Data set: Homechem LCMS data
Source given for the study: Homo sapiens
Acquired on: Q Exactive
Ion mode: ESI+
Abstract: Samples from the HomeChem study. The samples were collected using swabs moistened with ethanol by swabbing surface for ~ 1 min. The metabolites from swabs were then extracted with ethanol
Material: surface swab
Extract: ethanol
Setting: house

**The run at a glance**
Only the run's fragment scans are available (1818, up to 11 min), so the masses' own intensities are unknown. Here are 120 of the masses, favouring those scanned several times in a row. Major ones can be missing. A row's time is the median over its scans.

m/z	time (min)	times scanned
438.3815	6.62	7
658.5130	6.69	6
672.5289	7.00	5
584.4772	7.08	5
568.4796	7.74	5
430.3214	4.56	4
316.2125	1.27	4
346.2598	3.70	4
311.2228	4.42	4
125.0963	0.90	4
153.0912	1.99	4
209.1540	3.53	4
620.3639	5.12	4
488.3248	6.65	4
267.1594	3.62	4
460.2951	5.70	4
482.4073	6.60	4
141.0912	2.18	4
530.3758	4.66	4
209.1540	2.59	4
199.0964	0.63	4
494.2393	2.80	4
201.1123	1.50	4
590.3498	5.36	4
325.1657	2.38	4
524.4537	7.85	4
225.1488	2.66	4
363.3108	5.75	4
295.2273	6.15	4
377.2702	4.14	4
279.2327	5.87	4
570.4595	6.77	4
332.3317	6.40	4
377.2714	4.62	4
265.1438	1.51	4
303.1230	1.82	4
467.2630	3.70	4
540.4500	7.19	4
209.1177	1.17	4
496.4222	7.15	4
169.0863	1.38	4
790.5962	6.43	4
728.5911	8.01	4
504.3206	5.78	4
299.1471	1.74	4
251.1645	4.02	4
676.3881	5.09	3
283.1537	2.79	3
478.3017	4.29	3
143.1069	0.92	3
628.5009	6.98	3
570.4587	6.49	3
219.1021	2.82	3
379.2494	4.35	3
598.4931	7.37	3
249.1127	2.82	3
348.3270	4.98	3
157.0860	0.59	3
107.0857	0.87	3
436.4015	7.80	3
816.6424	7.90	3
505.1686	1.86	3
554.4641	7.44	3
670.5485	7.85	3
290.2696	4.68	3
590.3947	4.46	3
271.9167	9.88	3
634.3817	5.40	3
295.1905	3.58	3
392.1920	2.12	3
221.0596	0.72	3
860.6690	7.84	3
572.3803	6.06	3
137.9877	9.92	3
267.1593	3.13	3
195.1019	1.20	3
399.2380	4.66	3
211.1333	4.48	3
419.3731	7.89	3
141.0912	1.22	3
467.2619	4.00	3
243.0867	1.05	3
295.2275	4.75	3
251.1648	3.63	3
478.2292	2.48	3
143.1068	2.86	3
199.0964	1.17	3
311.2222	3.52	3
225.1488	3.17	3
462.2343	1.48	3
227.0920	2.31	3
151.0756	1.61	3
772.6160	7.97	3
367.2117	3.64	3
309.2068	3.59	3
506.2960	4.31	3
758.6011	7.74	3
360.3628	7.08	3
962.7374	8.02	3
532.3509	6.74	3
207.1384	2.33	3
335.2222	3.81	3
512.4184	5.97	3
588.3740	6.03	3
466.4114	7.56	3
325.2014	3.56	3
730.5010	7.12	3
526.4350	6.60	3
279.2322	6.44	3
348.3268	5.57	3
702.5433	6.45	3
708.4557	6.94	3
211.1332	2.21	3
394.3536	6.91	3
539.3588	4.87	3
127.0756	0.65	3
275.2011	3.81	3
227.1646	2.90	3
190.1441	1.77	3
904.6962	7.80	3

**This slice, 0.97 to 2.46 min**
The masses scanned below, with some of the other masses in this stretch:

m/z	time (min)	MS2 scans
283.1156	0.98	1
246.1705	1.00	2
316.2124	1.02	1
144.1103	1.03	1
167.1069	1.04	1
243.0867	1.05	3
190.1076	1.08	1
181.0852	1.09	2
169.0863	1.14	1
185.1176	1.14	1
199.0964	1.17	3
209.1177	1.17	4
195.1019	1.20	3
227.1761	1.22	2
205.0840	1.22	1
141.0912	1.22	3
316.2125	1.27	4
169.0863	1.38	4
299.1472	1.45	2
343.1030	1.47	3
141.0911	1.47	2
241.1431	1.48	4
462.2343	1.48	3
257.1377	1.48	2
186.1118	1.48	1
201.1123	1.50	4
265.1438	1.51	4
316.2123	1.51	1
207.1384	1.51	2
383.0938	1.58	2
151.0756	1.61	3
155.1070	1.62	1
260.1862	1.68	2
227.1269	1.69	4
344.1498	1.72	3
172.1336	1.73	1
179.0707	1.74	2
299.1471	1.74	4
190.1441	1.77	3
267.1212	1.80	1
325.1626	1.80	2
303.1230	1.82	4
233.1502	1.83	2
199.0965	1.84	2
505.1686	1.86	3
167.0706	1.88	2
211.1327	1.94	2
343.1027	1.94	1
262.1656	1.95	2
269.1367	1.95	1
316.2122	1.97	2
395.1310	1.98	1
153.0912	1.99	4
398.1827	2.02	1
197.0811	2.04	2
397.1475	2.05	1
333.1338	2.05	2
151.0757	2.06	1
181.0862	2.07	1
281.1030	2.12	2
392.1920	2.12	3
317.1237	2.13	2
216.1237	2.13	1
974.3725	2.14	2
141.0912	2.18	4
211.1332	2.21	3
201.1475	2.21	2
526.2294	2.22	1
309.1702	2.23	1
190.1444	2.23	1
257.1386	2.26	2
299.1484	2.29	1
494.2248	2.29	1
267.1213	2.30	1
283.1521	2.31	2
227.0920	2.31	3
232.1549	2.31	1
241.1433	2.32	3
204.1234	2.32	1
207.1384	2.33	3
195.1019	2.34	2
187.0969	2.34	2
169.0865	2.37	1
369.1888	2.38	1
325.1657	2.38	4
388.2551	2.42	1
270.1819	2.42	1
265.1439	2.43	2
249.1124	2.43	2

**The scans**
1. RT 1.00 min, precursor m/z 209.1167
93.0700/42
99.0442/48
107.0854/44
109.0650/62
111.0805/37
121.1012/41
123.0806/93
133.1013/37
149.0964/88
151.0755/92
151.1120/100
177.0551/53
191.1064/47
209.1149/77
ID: Neutral losses: H2O to 191.1064, C2H4O2 to 149.0964. Ranked ion formulas (unconfirmed): C12H17O3+, score 0.86. Assuming C12H17O3+: assigned ions: 191.1064 C12H15O2+, 151.1120 C10H15O+, 151.0755 C9H11O2+, 149.0964 C10H13O+, 133.1013 C10H13+, 123.0806 C8H11O+, 121.1012 C9H13+, 111.0805 C7H11O+, 109.0650 C7H9O+, 107.0854 C8H11+, 99.0442 C5H7O2+, 93.0700 C7H9+. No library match. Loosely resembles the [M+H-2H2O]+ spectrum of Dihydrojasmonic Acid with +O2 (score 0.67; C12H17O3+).

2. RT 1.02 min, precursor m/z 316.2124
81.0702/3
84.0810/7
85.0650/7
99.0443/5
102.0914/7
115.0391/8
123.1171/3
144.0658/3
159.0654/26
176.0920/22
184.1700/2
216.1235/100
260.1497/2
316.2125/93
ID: Tentatively COC(=O)CCC(=O)OCCN1C(C)(C)CC(O)CC1(C)C (C16H29NO5, [M+H]+). (p = 0.66).
Candidates for C16H29NO5 [M+H]+, with the chance of each:
  COC(=O)CCC(=O)OCCN1C(C)(C)CC(O)CC1(C)C 66%
  C=C(CC(=O)OC)OOCCN1C(C)(C)CC(O)CC1(C)C 6%
  COC(=O)CCC(=O)OCCN1C(C)(C)CCC(O)C1(C)C 3%
  something else 25%
Peaks:
  316.2125 = C16H30NO5+ precursor
  216.1235 = C10H18NO4+
  176.0920 = C7H14NO4+
  159.0654 = C7H11O4+
  115.0391 = C5H7O3+
  102.0914 = C5H12NO+
  99.0443 = C5H7O2+
  85.0650 = C5H9O+
  84.0810 = C5H10N+

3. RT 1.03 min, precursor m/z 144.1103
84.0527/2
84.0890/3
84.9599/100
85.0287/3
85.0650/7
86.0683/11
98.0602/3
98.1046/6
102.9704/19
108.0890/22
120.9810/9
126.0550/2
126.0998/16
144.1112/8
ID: Ion formula C8H15O2+; adduct and structure open. What was isolated is the M+1 isotope of that ion.

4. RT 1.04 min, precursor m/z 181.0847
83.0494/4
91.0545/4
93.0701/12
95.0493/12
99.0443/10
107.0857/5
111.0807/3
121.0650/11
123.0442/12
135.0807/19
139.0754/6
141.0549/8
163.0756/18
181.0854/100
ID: Fragments with one fitting formula: 141.0549 C7H9O3+, 135.0807 C9H11O+, 123.0442 C7H7O2+, 121.0650 C8H9O+, 111.0807 C7H11O+, 107.0857 C8H11+, 99.0443 C5H7O2+, 95.0493 C6H7O+, 93.0701 C7H9+, 91.0545 C7H7+, 83.0494 C5H7O+. No formula scored well. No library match.

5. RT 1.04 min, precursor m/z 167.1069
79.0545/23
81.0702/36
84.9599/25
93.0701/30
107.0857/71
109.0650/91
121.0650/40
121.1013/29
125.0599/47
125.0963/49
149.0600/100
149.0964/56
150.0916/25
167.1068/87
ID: Ion formula C10H15O2+; adduct and structure open. (p = 1.00).
Peaks:
  167.1068 = C10H15O2+ precursor
  149.0964 = C10H13O+
  125.0963 = C8H13O+
  125.0599 = C7H9O2+
  121.1013 = C9H13+
  121.0650 = C8H9O+
  109.0650 = C7H9O+
  107.0857 = C8H11+
  93.0701 = C7H9+
  81.0702 = C6H9+
  79.0545 = C6H7+

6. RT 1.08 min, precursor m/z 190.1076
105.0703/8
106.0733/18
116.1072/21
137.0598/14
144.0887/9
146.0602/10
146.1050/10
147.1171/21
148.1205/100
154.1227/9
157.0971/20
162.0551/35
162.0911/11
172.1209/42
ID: Best ion formula, uncertain: C8H16NO4+. This scan alone may not settle the call. Some main peaks are unassigned, so the spectrum may be mixed.

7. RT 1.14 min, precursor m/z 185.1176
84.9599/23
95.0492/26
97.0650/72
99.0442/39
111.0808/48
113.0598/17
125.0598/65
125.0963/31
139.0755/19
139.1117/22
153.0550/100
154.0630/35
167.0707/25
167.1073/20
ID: Likely formula C10H16O3 ([M+H]+, ion C10H17O3+). (p = 0.86).
Peaks:
  167.1073 = C10H15O2+
  139.1117 = C9H15O+
  139.0755 = C8H11O2+
  125.0963 = C8H13O+
  125.0598 = C7H9O2+
  113.0598 = C6H9O2+
  111.0808 = C7H11O+
  99.0442 = C5H7O2+
  97.0650 = C6H9O+
  95.0492 = C6H7O+

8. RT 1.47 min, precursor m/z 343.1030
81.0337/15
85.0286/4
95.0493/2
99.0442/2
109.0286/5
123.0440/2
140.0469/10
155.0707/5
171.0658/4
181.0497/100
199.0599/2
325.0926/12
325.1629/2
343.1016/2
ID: Tentatively COc1cc(C(=O)OCC2OC(O)C(O)C(O)C2O)cc(OC)c1O or a related isomer (C15H20O10, [M+H-H2O]+). (p = 0.59). Class: Tannins.
Peaks:
  343.1016 = C15H19O9+ precursor
  325.0926 = C15H17O8+
  181.0497 = C9H9O4+
  171.0658 = C8H11O4+
  155.0707 = C8H11O3+
  140.0469 = C7H8O3+•
  109.0286 = C6H5O2+
  81.0337 = C5H5O+

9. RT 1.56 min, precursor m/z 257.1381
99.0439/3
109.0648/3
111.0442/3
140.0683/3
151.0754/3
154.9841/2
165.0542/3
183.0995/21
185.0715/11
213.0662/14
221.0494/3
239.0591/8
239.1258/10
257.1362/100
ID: Fragments with one fitting formula: 111.0442 C6H7O2+, 109.0648 C7H9O+. No formula scored well. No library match.

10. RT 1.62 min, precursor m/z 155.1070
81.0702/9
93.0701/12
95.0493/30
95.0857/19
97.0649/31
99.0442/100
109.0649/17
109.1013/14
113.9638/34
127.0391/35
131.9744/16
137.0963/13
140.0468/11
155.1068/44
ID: Likely formula C9H14O2 ([M+H]+, ion C9H15O2+). (p = 0.84).
Peaks:
  155.1068 = C9H15O2+ precursor
  137.0963 = C9H13O+
  109.1013 = C8H13+
  109.0649 = C7H9O+
  99.0442 = C5H7O2+
  97.0649 = C6H9O+
  95.0857 = C7H11+
  95.0493 = C6H7O+
  93.0701 = C7H9+
  81.0702 = C6H9+

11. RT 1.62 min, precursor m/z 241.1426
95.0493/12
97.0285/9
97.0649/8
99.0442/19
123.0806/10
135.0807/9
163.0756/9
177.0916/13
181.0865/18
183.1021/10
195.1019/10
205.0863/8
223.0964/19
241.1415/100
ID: Fragments with one fitting formula: 135.0807 C9H11O+, 123.0806 C8H11O+, 99.0442 C5H7O2+, 97.0649 C6H9O+, 97.0285 C5H5O2+, 95.0493 C6H7O+. No formula scored well. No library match.

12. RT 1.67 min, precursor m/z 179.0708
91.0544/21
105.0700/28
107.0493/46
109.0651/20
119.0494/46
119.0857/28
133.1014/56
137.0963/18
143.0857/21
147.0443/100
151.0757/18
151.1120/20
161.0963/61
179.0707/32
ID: Tentatively Methyl 4-hydroxycinnamate, COC(=O)C=Cc1ccc(O)cc1 or a related isomer (C10H10O3, [M+H]+). (p = 0.53).
Candidates for C10H10O3 [M+H]+, with the chance of each:
  Methyl 4-hydroxycinnamate, COC(=O)C=Cc1ccc(O)cc1 33%
  Coniferyl aldehyde, COc1cc(C=CC=O)ccc1O 7%
  something else 60%
Peaks:
  179.0707 = C10H11O3+ precursor
  151.0757 = C9H11O2+
  147.0443 = C9H7O2+
  119.0494 = C8H7O+
  109.0651 = C7H9O+
  107.0493 = C7H7O+
  105.0700 = C8H9+
  91.0544 = C7H7+

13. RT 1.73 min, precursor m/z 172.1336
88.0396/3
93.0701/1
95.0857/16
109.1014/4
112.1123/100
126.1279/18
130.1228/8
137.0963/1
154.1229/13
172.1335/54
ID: Ion formula C9H18NO2+; adduct and structure open. (p = 0.97).
Peaks:
  172.1335 = C9H18NO2+ precursor
  154.1229 = C9H16NO+
  130.1228 = C7H16NO+
  126.1279 = C8H16N+
  112.1123 = C7H14N+
  109.1014 = C8H13+
  95.0857 = C7H11+

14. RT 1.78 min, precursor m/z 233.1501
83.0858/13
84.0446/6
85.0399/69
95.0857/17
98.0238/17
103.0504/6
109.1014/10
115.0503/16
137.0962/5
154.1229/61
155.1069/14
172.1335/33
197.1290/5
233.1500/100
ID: Ion formula C10H21N2O4+; adduct and structure open. (p = 0.99).
Peaks:
  233.1500 = C10H21N2O4+ precursor
  197.1290 = C10H17N2O2+
  172.1335 = C9H18NO2+
  155.1069 = C9H15O2+
  154.1229 = C9H16NO+
  137.0962 = C9H13O+
  115.0503 = C4H7N2O2+
  109.1014 = C8H13+
  103.0504 = C3H7N2O2+
  98.0238 = C4H4NO2+
  95.0857 = C7H11+
  85.0399 = C3H5N2O+
  84.0446 = C4H6NO+
  83.0858 = C6H11+

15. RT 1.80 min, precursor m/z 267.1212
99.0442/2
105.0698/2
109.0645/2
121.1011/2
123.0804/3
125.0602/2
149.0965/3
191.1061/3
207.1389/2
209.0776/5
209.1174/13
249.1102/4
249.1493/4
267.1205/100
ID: Likely formula C12H20O5 ([M+Na]+, ion C12H20NaO5+). (p = 0.74).
Peaks:
  267.1205 = C12H20NaO5+ precursor
  249.1102 = C12H18NaO4+
  209.1174 = C12H17O3+
  191.1061 = C12H15O2+
  149.0965 = C10H13O+
  125.0602 = C7H9O2+
  123.0804 = C8H11O+
  121.1011 = C9H13+
  109.0645 = C7H9O+
  105.0698 = C8H9+
  99.0442 = C5H7O2+

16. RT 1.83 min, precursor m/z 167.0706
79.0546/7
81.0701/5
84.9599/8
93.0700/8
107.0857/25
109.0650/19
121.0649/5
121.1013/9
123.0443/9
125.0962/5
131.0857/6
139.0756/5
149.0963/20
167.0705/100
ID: Likely formula C9H10O3 ([M+H]+, ion C9H11O3+). (p = 0.85).
Peaks:
  167.0705 = C9H11O3+ precursor
  139.0756 = C8H11O2+
  123.0443 = C7H7O2+
  121.0649 = C8H9O+
  109.0650 = C7H9O+
  93.0700 = C7H9+
  81.0701 = C6H9+
  79.0546 = C6H7+

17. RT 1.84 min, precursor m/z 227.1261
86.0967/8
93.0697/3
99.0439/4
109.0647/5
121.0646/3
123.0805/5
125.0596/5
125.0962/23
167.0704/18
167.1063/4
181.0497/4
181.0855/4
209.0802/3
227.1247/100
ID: Fragments with one fitting formula: 125.0962 C8H13O+, 123.0805 C8H11O+, 93.0697 C7H9+, 86.0967 C5H12N+. No formula scored well. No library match.

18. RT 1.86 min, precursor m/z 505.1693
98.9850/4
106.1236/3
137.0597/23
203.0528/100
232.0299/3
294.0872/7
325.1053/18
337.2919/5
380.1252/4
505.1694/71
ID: Tentatively Hovetrichoside A, COc1cc(C(CO)C(OC2OC(CO)C(O)C(O)C2O)c2ccc(O)c(OC)c2)ccc1O or a related isomer (C23H30O11, [M+Na]+). (p = 0.60). Class: Stilbenes.
Peaks:
  505.1694 = C23H30NaO11+ precursor
  325.1053 = C17H18NaO5+
  203.0528 = C6H12NaO6+
  137.0597 = C8H9O2+

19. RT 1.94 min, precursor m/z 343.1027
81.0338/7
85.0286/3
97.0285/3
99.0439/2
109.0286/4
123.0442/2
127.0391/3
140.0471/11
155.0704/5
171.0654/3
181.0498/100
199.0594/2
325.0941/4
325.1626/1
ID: Tentatively COc1cc(C(=O)OCC2OC(O)C(O)C(O)C2O)cc(OC)c1O or a related isomer (C15H20O10, [M+H-H2O]+). (p = 0.59). Class: Tannins.
Peaks:
  181.0498 = C9H9O4+
  155.0704 = C8H11O3+
  140.0471 = C7H8O3+•
  81.0338 = C5H5O+

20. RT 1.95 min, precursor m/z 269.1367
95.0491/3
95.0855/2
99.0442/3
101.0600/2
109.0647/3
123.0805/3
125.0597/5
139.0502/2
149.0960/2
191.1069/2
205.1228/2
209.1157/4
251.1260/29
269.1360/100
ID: Best ion formula, uncertain: C12H22NaO5+. (p = 0.77).
Peaks:
  269.1360 = C12H22NaO5+ precursor
  251.1260 = C12H20NaO4+
  209.1157 = C10H18NaO3+
  191.1069 = C12H15O2+
  149.0960 = C10H13O+
  125.0597 = C7H9O2+
  123.0805 = C8H11O+
  109.0647 = C7H9O+
  101.0600 = C5H9O2+
  99.0442 = C5H7O2+
  95.0855 = C7H11+
  95.0491 = C6H7O+

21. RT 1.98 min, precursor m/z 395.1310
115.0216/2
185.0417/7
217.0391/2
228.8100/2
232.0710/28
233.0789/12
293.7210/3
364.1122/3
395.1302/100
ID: Likely Syringin, COc1cc(C=CCO)cc(OC)c1OC1OC(CO)C(O)C(O)C1O or a close isomer (C17H24O9, [M+Na]+). (p = 0.90). Class: Organooxygen compounds.
Peaks:
  395.1302 = C17H24NaO9+ precursor
  364.1122 = C16H21NaO8+•
  233.0789 = C11H14NaO4+
  232.0710 = C11H13NaO4+•
  185.0417 = C6H10NaO5+

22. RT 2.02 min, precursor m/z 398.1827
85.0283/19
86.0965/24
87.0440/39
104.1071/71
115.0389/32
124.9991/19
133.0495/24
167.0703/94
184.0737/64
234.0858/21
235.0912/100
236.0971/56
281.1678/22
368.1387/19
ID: Fragments with one fitting formula: 115.0389 C5H7O3+, 104.1071 C5H14NO+, 87.0440 C4H7O2+, 86.0965 C5H12N+, 85.0283 C4H5O2+. No formula scored well. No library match.

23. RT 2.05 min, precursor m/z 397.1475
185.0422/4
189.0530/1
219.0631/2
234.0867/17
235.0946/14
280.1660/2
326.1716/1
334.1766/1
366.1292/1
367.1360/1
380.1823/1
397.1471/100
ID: Tentatively Dihydrosyringin, COc1cc(CCCO)cc(OC)c1OC1OC(CO)C(O)C(O)C1O or a related isomer (C17H26O9, [M+Na]+). (p = 0.54). Class: Organooxygen compounds.
Peaks:
  397.1471 = C17H26NaO9+ precursor
  367.1360 = C16H24NaO8+
  235.0946 = C11H16NaO4+
  234.0867 = C11H15NaO4+•
  219.0631 = C10H12NaO4+
  185.0422 = C6H10NaO5+

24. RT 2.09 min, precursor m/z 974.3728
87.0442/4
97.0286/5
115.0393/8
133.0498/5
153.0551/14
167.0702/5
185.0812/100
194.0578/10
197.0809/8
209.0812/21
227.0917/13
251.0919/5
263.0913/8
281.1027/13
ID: Best ion formula, uncertain: C40H64NO26+. (p = 0.67).
Peaks:
  281.1027 = C14H17O6+
  263.0913 = C14H15O5+
  251.0919 = C13H15O5+
  227.0917 = C11H15O5+
  209.0812 = C11H13O4+
  197.0809 = C10H13O4+
  194.0578 = C10H10O4+•
  185.0812 = C9H13O4+
  167.0702 = C9H11O3+
  153.0551 = C8H9O3+
  133.0498 = C5H9O4+
  115.0393 = C5H7O3+
  97.0286 = C5H5O2+

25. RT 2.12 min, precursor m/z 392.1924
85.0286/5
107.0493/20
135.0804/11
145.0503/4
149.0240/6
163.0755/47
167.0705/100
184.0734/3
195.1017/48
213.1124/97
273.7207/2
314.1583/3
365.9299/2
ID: Appears at about the same time as scan 23, and together they fit one molecule, C17H26O9, as [M+Na]+ there and [M+NH4]+ here. Tentatively Dihydrosyringin, COc1cc(CCCO)cc(OC)c1OC1OC(CO)C(O)C(O)C1O or a related isomer (C17H26O9, [M+NH4]+). (p = 0.61). Class: Organooxygen compounds.
Peaks:
  213.1124 = C11H17O4+
  195.1017 = C11H15O3+
  167.0705 = C9H11O3+
  163.0755 = C10H11O2+
  149.0240 = C8H5O3+
  135.0804 = C9H11O+
  107.0493 = C7H7O+
  85.0286 = C4H5O2+

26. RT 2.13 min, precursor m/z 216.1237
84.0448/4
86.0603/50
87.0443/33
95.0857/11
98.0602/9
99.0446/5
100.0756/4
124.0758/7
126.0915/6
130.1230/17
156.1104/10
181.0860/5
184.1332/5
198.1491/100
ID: Ion formula C10H18NO4+; adduct and structure open. (p = 0.91). Class: Carboxylic acids and derivatives.
Peaks:
  181.0860 = C10H13O3+
  130.1230 = C7H16NO+
  126.0915 = C7H12NO+
  124.0758 = C7H10NO+
  99.0446 = C5H7O2+
  98.0602 = C5H8NO+
  95.0857 = C7H11+
  87.0443 = C4H7O2+
  86.0603 = C4H8NO+
  84.0448 = C4H6NO+

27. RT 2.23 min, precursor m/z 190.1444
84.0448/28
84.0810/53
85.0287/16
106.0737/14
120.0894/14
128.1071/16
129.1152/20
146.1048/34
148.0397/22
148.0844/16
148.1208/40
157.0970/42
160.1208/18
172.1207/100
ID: Ion formula C9H20NO3+; adduct and structure open. This scan alone may not settle the call.

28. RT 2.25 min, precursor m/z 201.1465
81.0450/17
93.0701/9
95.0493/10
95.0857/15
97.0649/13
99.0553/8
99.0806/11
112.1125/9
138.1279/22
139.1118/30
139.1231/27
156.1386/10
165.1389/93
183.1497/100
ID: Fragments with one fitting formula: 156.1386 C9H18NO+, 139.1231 C8H15N2+. No formula scored well. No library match.

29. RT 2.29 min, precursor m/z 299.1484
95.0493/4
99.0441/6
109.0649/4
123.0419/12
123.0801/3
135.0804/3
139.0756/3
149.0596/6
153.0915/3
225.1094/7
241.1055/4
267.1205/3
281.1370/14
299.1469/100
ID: Best ion formula, uncertain: C13H24NaO6+. (p = 0.74).
Peaks:
  299.1469 = C13H24NaO6+ precursor
  281.1370 = C13H22NaO5+
  267.1205 = C12H20NaO5+
  241.1055 = C10H18NaO5+
  225.1094 = C10H18NaO4+
  153.0915 = C9H13O2+
  149.0596 = C9H9O2+
  139.0756 = C8H11O2+
  135.0804 = C9H11O+
  123.0801 = C8H11O+
  123.0419 = C5H8NaO2+
  109.0649 = C7H9O+
  99.0441 = C5H7O2+
  95.0493 = C6H7O+

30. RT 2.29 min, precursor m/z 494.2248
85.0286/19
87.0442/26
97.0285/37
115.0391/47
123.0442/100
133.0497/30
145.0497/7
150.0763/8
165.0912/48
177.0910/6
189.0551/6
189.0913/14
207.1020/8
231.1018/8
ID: Likely formula C21H32O12 ([M+NH4]+, ion C21H36NO12+). (p = 0.99). Class: Fatty Acyls.
Peaks:
  231.1018 = C14H15O3+
  207.1020 = C12H15O3+
  189.0913 = C12H13O2+
  189.0551 = C11H9O3+
  177.0910 = C11H13O2+
  165.0912 = C10H13O2+
  150.0763 = C5H12NO4+
  145.0497 = C6H9O4+
  133.0497 = C5H9O4+
  123.0442 = C7H7O2+
  115.0391 = C5H7O3+
  97.0285 = C5H5O2+
  87.0442 = C4H7O2+
  85.0286 = C4H5O2+

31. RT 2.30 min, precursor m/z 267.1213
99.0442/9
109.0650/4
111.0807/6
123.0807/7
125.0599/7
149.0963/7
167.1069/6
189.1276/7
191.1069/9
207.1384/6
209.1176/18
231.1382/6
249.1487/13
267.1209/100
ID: Likely formula C12H20O5 ([M+Na]+, ion C12H20NaO5+). (p = 0.87).
Peaks:
  267.1209 = C12H20NaO5+ precursor
  209.1176 = C12H17O3+
  191.1069 = C12H15O2+
  167.1069 = C10H15O2+
  149.0963 = C10H13O+
  125.0599 = C7H9O2+
  123.0807 = C8H11O+
  111.0807 = C7H11O+
  109.0650 = C7H9O+
  99.0442 = C5H7O2+

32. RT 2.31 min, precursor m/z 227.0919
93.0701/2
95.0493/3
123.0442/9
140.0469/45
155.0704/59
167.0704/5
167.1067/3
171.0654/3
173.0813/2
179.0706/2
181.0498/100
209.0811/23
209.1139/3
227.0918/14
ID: Tentatively COc1cc(C(=O)CCO)cc(OC)c1O or a related isomer (C11H14O5, [M+H]+). (p = 0.50). Class: Organooxygen compounds.
Candidates for C11H14O5 [M+H]+, with the chance of each:
  COc1cc(C(=O)CCO)cc(OC)c1O 40%
  something else 60%
Peaks:
  227.0918 = C11H15O5+ precursor
  209.0811 = C11H13O4+
  181.0498 = C9H9O4+
  167.0704 = C9H11O3+
  155.0704 = C8H11O3+
  140.0469 = C7H8O3+•
  123.0442 = C7H7O2+

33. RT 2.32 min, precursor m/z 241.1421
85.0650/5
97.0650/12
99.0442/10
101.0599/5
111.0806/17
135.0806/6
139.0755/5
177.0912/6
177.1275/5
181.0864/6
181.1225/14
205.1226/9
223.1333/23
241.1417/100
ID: Best ion formula, uncertain: C11H22NaO4+. Another ion of the same compound would help confirm this. (p = 0.50).
Peaks:
  241.1417 = C11H22NaO4+ precursor
  181.1225 = C11H17O2+
  139.0755 = C8H11O2+
  135.0806 = C9H11O+
  111.0806 = C7H11O+
  101.0599 = C5H9O2+
  99.0442 = C5H7O2+
  97.0650 = C6H9O+
  85.0650 = C5H9O+

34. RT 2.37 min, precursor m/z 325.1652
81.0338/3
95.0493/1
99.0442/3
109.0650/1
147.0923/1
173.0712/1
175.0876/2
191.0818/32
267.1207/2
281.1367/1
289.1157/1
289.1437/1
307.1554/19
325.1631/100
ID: Likely metal adduct ion. (p = 0.65)

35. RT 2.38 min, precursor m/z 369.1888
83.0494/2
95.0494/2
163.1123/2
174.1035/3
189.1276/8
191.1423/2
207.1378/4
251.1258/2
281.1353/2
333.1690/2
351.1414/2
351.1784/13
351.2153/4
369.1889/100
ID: Best ion formula, uncertain: C14H29N2O9+. This scan alone may not settle the call. (p = 0.58).
Candidates for C14H28N2O9 [M+H]+, with the chance of each:
  NC(=O)NC(=O)OCCOCCOCCOCCOCCOCCO (in silico) 11%
  something else 89%
Peaks:
  369.1889 = C14H29N2O9+ precursor
  281.1353 = C10H21N2O7+
  207.1378 = C13H19O2+
  189.1276 = C13H17O+
  174.1035 = C12H14O+•
  163.1123 = C11H15O+
  95.0494 = C6H7O+
  83.0494 = C5H7O+

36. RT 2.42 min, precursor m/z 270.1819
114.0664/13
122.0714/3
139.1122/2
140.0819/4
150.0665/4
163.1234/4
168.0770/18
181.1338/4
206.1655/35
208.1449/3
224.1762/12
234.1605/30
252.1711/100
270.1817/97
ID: Likely formula C13H23N3O3 ([M+H]+, ion C13H24N3O3+). (p = 0.97).
Peaks:
  270.1817 = C13H24N3O3+ precursor
  252.1711 = C13H22N3O2+
  234.1605 = C13H20N3O+
  224.1762 = C12H22N3O+
  206.1655 = C12H20N3+
  181.1338 = C10H17N2O+
  168.0770 = C7H10N3O2+
  114.0664 = C4H8N3O+

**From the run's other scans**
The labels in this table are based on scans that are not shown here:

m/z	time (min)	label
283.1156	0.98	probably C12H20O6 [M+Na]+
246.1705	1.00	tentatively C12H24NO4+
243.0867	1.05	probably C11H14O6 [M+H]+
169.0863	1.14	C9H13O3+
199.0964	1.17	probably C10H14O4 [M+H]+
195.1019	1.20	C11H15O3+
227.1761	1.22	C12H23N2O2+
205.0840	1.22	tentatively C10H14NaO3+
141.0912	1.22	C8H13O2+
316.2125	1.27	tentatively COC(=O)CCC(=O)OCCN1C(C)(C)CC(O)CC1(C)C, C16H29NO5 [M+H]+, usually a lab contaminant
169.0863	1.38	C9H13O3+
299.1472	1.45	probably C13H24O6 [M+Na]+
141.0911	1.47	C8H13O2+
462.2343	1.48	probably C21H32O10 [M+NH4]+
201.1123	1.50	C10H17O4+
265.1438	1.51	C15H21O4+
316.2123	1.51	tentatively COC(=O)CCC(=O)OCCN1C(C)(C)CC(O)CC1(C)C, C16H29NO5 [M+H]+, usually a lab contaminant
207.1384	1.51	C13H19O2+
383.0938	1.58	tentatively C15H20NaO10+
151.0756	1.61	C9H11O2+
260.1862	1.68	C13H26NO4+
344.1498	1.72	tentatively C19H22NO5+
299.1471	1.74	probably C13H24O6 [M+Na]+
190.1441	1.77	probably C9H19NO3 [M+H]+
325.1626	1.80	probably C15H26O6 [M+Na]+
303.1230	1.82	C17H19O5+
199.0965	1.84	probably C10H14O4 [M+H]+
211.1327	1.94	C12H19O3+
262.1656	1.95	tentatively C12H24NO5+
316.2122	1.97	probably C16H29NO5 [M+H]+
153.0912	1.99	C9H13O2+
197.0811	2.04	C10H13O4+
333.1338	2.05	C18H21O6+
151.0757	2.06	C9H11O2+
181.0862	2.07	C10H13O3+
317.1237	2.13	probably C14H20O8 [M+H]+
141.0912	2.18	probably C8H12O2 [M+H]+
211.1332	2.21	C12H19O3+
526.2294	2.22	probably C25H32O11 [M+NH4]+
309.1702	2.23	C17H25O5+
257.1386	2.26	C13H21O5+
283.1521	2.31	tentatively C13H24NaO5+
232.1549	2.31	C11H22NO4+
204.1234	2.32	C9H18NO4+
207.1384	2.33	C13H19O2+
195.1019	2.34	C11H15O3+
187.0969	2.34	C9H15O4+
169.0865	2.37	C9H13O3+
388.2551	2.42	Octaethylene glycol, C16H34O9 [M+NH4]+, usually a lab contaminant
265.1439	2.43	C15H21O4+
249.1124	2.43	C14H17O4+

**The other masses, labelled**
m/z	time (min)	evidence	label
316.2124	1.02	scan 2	tentatively COC(=O)CCC(=O)OCCN1C(C)(C)CC(O)CC1(C)C, C16H29NO5 [M+H]+, usually a lab contaminant
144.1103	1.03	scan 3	perhaps an isotope peak of C8H15O2+
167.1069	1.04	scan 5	C10H15O2+
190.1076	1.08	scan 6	tentatively C8H16NO4+ (the spectrum may be mixed)
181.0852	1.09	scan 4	not assigned
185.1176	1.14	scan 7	probably C10H16O3 [M+H]+
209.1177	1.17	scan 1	not assigned
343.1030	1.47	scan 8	tentatively COc1cc(C(=O)OCC2OC(O)C(O)C(O)C2O)cc(OC)c1O or an isomer, C15H20O10 [M+H-H2O]+
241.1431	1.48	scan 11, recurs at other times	not assigned (perhaps background, or a peak's tail)
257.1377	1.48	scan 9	not assigned
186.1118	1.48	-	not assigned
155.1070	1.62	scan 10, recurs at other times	probably C9H14O2 [M+H]+ (perhaps background, or a peak's tail)
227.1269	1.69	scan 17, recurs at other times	not assigned (perhaps background, or a peak's tail)
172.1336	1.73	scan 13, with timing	probably [M+H-H2O]+ of the molecule that gives 190.1441 (C9H19NO3)
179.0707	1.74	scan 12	tentatively Methyl 4-hydroxycinnamate or an isomer, C10H10O3 [M+H]+
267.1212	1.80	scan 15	probably C12H20O5 [M+Na]+
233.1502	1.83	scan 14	C10H21N2O4+
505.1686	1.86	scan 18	tentatively Hovetrichoside A or an isomer, C23H30O11 [M+Na]+
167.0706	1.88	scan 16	probably C9H10O3 [M+H]+
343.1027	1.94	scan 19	tentatively COc1cc(C(=O)OCC2OC(O)C(O)C(O)C2O)cc(OC)c1O or an isomer, C15H20O10 [M+H-H2O]+
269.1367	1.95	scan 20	tentatively C12H22NaO5+
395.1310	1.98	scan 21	likely Syringin or an isomer, C17H24O9 [M+Na]+
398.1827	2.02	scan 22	not assigned
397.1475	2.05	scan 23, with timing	probably [M+Na]+ of the molecule that gives 392.1920 (tentatively Dihydrosyringin or an isomer)
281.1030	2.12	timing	probably [M+H-2H2O]+ of the molecule that gives 317.1237 (C14H20O8)
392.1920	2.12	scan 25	tentatively Dihydrosyringin or an isomer, C17H26O9 [M+NH4]+
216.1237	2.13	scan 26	C10H18NO4+
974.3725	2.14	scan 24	tentatively C40H64NO26+
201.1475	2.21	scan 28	not assigned
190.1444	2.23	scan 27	probably C9H20NO3+
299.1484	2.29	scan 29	tentatively C13H24NaO6+
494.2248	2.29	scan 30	probably C21H32O12 [M+NH4]+
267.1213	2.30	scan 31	probably C12H20O5 [M+Na]+
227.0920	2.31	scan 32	tentatively COc1cc(C(=O)CCO)cc(OC)c1O or an isomer, C11H14O5 [M+H]+
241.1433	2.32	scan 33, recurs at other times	tentatively C11H22NaO4+ (perhaps background, or a peak's tail)
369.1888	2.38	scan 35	tentatively C14H29N2O9+
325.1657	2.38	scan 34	probably a metal adduct ion
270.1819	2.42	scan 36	probably C13H23N3O3 [M+H]+

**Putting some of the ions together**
- At 1.77 min, 2 masses probably come from one molecule, C9H19NO3: 190.1441 [M+H]+ and 172.1336 [M+H-H2O]+.
- At 2.12 min, 2 masses probably come from one molecule, tentatively Dihydrosyringin or an isomer (C17H26O9): 392.1920 [M+NH4]+ and 397.1475 [M+Na]+.
- At 2.13 min, 2 masses probably come from one molecule, C14H20O8: 317.1237 [M+H]+ and 281.1030 [M+H-2H2O]+.